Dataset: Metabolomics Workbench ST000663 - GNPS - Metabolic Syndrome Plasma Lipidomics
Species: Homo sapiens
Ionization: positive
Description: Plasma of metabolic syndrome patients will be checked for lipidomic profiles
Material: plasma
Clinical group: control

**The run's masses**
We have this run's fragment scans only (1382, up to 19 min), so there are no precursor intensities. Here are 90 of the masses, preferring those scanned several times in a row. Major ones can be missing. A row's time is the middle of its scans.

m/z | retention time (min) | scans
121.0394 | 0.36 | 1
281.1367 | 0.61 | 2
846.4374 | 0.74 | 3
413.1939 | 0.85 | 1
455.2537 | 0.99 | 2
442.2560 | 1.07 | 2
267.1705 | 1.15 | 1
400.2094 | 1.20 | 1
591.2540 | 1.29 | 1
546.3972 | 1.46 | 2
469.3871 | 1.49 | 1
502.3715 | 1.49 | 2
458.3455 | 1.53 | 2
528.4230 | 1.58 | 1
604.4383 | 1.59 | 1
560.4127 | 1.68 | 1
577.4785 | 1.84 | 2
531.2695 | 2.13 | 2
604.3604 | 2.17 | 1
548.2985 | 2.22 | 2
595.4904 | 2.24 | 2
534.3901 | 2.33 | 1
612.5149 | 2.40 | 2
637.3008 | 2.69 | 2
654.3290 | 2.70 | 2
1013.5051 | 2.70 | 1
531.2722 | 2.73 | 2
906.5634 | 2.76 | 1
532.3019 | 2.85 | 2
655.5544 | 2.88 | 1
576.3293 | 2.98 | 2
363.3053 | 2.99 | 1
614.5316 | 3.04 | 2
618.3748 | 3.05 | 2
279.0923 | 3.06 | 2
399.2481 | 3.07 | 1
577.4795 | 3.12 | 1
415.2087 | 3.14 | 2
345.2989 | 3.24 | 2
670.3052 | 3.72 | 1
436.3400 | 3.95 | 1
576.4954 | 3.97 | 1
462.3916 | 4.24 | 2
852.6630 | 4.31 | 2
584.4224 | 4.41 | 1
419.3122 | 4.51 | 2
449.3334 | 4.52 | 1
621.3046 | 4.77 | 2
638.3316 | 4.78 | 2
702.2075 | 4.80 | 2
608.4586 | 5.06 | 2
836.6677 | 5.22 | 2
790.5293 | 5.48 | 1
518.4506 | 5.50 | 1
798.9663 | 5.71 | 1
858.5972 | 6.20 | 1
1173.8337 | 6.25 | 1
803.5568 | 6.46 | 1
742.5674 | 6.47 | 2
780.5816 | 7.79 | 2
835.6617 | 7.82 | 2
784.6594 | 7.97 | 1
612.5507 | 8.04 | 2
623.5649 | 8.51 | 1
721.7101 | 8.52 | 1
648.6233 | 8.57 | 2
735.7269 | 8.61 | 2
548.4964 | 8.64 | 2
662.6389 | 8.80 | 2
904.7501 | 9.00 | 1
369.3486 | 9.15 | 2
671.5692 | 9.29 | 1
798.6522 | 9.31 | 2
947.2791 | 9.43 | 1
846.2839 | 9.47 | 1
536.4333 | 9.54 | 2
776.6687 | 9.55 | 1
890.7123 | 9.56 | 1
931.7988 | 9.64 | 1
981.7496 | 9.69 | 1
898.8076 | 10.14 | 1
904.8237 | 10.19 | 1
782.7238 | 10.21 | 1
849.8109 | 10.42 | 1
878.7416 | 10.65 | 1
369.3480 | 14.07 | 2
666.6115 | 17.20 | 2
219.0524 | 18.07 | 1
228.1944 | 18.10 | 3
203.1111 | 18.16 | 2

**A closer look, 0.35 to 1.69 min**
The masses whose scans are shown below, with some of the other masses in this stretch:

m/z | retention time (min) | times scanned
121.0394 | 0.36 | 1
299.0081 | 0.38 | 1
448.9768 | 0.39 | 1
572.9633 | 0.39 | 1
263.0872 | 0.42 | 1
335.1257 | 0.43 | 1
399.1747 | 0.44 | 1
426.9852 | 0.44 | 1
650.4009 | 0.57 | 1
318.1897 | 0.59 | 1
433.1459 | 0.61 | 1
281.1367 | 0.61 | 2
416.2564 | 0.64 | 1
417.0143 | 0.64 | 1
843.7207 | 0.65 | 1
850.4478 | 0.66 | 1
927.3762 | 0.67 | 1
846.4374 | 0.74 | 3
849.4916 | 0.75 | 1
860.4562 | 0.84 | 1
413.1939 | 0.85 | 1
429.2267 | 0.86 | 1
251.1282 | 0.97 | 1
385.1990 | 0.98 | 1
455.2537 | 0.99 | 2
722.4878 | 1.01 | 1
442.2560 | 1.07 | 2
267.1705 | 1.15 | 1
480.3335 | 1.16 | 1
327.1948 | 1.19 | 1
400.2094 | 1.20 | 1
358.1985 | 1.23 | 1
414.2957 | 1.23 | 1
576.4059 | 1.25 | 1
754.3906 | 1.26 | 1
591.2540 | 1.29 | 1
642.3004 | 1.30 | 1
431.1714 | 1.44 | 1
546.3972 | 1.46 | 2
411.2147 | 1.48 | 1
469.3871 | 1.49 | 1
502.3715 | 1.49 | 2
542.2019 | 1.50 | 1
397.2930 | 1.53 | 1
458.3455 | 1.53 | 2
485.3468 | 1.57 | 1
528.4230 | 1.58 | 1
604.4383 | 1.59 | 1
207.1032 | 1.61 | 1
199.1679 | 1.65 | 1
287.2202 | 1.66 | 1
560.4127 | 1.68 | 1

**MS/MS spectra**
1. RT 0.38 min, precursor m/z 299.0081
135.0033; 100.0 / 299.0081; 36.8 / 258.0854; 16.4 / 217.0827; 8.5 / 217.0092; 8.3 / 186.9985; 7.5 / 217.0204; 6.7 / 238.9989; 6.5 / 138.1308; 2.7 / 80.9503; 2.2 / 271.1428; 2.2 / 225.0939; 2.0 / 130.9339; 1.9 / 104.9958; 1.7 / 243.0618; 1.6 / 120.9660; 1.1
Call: Tentative formulas, best first: C7H12N2O7PS+, score 0.08.

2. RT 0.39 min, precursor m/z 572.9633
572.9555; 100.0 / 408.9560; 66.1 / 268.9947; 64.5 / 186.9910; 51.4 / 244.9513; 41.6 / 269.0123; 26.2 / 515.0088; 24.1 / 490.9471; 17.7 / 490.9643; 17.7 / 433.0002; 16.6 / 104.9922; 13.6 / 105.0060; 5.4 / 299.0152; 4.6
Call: Likely salt cluster ion: C12H18O12ClNa8+. (p = 0.82)

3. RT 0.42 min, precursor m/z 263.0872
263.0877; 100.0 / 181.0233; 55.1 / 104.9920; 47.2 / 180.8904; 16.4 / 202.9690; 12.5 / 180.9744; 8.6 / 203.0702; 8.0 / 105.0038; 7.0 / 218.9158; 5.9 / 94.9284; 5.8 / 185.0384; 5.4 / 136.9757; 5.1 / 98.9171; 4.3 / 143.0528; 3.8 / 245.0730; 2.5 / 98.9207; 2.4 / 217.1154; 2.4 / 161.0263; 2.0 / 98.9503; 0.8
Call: Tentative formulas, best first: C9H15N2O7+, score 0.08.

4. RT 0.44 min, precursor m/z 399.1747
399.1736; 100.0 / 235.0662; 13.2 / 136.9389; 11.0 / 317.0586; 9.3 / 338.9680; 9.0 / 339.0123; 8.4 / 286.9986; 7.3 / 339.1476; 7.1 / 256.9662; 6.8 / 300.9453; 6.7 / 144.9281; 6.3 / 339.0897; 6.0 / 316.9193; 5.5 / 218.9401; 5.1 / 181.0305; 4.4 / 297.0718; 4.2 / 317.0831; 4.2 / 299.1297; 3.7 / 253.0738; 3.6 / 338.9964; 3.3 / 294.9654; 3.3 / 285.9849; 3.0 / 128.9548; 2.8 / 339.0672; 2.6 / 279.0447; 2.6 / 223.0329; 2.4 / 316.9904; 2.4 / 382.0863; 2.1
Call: Best ion formula, uncertain: C21H28NaO6+. This ion alone may not settle the call.

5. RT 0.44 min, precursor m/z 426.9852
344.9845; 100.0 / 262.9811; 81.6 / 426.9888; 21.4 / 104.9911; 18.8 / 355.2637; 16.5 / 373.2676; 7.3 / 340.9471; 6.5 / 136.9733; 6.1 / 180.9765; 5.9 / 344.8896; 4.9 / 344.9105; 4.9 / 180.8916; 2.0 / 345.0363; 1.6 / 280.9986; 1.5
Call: Likely inorganic or metal-containing ion. (p = 0.80)

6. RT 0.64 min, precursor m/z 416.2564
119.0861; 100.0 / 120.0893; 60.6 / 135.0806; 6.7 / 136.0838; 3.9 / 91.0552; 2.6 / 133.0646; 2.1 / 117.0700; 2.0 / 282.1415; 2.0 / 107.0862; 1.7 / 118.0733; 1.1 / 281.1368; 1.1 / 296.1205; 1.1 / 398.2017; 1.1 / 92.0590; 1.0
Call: Fragments with one fitting formula: 135.0806 C9H11O+, 119.0861 C9H11+.

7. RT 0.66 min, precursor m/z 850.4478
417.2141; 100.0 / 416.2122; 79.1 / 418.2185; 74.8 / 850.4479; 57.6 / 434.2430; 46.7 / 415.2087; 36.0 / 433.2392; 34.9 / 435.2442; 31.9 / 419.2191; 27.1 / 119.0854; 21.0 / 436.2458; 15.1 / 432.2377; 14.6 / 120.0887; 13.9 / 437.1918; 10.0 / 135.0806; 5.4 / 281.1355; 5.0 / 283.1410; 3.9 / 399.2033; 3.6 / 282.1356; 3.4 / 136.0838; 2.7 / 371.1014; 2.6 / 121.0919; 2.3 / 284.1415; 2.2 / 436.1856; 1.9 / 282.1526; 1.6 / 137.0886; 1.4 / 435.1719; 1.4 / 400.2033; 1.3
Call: Fragments with one fitting formula: 135.0806 C9H11O+, 119.0854 C9H11+.

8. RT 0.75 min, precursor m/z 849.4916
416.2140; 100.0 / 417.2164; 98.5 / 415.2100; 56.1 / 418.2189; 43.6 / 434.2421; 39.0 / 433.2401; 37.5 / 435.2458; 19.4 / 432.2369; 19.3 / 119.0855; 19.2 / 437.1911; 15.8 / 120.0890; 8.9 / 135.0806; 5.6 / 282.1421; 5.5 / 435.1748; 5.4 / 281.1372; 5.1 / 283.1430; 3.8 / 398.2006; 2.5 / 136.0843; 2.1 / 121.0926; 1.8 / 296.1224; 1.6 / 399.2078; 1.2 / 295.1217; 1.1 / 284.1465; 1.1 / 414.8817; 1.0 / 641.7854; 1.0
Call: Fragments with one fitting formula: 135.0806 C9H11O+, 119.0855 C9H11+.

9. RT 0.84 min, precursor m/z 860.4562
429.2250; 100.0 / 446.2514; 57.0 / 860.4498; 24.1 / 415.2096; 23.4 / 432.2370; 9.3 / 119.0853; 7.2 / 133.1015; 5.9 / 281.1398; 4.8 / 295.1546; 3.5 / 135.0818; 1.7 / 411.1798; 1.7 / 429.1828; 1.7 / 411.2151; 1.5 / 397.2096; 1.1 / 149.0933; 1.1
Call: Fragments with one fitting formula: 133.1015 C10H13+, 119.0853 C9H11+.

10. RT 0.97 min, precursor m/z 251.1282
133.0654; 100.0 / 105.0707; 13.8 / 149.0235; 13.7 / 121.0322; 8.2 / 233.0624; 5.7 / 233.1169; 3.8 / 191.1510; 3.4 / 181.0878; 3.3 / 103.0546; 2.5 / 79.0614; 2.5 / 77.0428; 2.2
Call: C14H19O4+; most likely C14H18O4 as [M+H]+. No structure assigned. (p = 0.80). Likely class: Benzene and substituted derivatives.
Peaks: 105.0707 C8H9+; 133.0654 C9H9O+; 149.0235 C8H5O3+

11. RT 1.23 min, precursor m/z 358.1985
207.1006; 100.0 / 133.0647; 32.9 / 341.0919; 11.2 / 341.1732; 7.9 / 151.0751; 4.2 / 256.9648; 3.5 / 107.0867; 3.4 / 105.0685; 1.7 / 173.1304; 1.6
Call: Ion formula C21H28NO4+; adduct and structure open. (p = 0.99). Likely class: Benzene and substituted derivatives.
Peaks: 133.0647 C9H9O+; 151.0751 C9H11O2+; 207.1006 C12H15O3+; 341.1732 C21H25O4+

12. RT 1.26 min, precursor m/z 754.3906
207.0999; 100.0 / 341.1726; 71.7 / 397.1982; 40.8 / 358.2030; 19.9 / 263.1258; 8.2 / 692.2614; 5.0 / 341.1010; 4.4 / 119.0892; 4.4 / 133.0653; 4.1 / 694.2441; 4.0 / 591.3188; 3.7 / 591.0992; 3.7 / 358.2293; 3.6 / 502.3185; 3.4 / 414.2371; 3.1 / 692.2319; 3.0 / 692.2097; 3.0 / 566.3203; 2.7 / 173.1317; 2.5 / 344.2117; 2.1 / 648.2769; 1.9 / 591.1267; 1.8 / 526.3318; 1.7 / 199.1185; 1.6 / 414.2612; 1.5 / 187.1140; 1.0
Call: Tentative formulas, best first: C45H56NO9+, score 0.09.

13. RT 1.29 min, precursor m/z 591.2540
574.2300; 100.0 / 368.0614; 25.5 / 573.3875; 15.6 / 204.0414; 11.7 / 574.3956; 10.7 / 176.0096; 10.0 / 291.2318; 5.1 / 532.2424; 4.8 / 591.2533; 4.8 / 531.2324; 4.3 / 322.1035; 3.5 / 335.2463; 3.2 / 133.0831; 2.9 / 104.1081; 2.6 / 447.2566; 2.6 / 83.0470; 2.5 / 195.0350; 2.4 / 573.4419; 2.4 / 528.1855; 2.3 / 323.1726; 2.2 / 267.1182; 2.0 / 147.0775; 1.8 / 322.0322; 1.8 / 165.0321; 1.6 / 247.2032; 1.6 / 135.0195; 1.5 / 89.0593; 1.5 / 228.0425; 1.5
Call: Neutral losses: NH3 to 574.2300. Tentative formulas, best first: C33H36N4NaO5+, score 0.15.

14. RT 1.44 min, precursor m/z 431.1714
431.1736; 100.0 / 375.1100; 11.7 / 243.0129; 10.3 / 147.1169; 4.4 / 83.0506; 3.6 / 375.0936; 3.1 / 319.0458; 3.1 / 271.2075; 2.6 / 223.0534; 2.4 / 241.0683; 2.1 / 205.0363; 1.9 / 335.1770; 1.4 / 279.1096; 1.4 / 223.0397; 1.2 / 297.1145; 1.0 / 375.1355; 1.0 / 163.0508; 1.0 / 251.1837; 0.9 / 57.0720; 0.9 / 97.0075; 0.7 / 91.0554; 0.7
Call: Neutral losses: C4H8 to 375.1100. Fragments with one fitting formula: 147.1169 C11H15+.

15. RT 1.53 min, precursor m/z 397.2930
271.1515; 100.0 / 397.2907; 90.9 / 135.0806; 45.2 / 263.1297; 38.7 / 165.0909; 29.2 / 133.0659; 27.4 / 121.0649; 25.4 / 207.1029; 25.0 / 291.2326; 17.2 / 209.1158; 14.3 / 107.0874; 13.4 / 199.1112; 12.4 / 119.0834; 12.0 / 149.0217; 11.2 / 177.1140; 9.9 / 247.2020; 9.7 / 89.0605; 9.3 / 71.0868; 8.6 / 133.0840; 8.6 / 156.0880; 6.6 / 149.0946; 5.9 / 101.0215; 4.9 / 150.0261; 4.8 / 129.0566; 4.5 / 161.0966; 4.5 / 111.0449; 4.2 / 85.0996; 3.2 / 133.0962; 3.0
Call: C23H41O5+; most likely C23H40O5 as [M+H]+. No structure assigned. (p = 0.95).
Peaks: 111.0449 C6H7O2+; 121.0649 C8H9O+; 135.0806 C9H11O+; 149.0946 C10H13O+; 161.0966 C11H13O+; 165.0909 C10H13O2+; 199.1112 C14H15O+; 209.1158 C12H17O3+; 271.1515 C14H23O5+; 291.2326 C19H31O2+; 397.2907 precursor

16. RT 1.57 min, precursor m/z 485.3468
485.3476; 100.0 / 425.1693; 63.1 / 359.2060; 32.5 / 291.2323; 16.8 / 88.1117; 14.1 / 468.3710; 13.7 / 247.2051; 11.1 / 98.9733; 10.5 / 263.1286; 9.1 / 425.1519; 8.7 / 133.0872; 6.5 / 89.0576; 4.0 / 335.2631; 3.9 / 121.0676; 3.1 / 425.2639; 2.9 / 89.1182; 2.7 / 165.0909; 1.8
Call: Best ion formula, uncertain: C27H49O7+. This scan alone may not settle the call.

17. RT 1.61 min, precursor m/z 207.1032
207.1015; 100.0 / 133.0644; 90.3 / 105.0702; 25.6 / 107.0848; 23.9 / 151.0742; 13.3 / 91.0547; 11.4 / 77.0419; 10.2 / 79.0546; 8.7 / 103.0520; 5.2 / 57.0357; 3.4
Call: Fragments with one fitting formula: 105.0702 C8H9+, 91.0547 C7H7+, 79.0546 C6H7+.

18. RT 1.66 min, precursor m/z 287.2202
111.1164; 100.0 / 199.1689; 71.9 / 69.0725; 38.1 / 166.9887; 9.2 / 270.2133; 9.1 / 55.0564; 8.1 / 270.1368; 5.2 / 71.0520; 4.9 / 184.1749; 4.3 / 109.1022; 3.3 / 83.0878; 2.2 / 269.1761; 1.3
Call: Ion formula C16H31O4+; adduct and structure open. This ion alone may not settle the call. (p = 0.93).
Peaks: 111.1164 C8H15+; 199.1689 C12H23O2+

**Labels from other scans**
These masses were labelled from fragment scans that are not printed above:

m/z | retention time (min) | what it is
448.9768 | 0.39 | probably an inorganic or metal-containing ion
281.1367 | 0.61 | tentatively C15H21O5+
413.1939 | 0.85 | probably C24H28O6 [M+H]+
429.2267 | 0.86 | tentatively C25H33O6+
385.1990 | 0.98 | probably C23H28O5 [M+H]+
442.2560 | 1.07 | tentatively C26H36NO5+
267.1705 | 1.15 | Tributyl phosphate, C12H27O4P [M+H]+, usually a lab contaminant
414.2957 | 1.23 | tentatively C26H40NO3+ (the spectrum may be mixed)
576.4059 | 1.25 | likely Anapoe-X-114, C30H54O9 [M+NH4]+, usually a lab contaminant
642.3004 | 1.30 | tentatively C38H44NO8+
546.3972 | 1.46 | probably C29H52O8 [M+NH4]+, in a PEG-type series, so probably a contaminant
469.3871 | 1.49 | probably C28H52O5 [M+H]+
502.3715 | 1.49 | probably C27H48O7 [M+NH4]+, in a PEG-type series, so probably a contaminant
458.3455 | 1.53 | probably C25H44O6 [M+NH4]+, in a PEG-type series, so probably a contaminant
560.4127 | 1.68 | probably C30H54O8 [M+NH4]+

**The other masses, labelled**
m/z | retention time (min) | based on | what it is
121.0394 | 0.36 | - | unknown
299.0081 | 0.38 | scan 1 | unknown
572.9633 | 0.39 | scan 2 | probably a salt cluster ion
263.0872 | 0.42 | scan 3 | unknown
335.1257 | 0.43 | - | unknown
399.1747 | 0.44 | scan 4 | tentatively C21H28NaO6+
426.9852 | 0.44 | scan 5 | probably an inorganic or metal-containing ion
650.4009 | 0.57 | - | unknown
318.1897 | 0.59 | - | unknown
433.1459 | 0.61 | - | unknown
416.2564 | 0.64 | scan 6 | unknown
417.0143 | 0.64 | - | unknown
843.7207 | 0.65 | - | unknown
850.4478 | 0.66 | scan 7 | unknown
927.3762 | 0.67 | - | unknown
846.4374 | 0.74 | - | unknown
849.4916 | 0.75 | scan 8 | unknown
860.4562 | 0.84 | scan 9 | unknown
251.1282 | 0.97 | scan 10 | probably C14H18O4 [M+H]+
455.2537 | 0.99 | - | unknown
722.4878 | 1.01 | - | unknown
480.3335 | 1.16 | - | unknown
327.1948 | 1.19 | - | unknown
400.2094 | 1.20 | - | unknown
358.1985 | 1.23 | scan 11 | C21H28NO4+
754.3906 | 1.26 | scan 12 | unknown
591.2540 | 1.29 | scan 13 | unknown
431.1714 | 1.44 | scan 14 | unknown
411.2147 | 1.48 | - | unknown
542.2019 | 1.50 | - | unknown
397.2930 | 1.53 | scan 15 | probably C23H40O5 [M+H]+, in a PEG-type series, so probably a contaminant
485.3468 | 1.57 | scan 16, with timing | probably [M+H]+ of the molecule that gives 502.3715 (C27H48O7), in a PEG-type series, so probably a contaminant
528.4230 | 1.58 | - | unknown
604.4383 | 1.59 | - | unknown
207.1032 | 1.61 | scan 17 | unknown
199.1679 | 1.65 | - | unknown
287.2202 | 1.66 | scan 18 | probably C16H31O4+

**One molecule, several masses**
- At 1.49 min, 2 masses probably come from one molecule, C27H48O7, in a PEG-type series, so probably a contaminant: 502.3715 [M+NH4]+ and 485.3468 [M+H]+.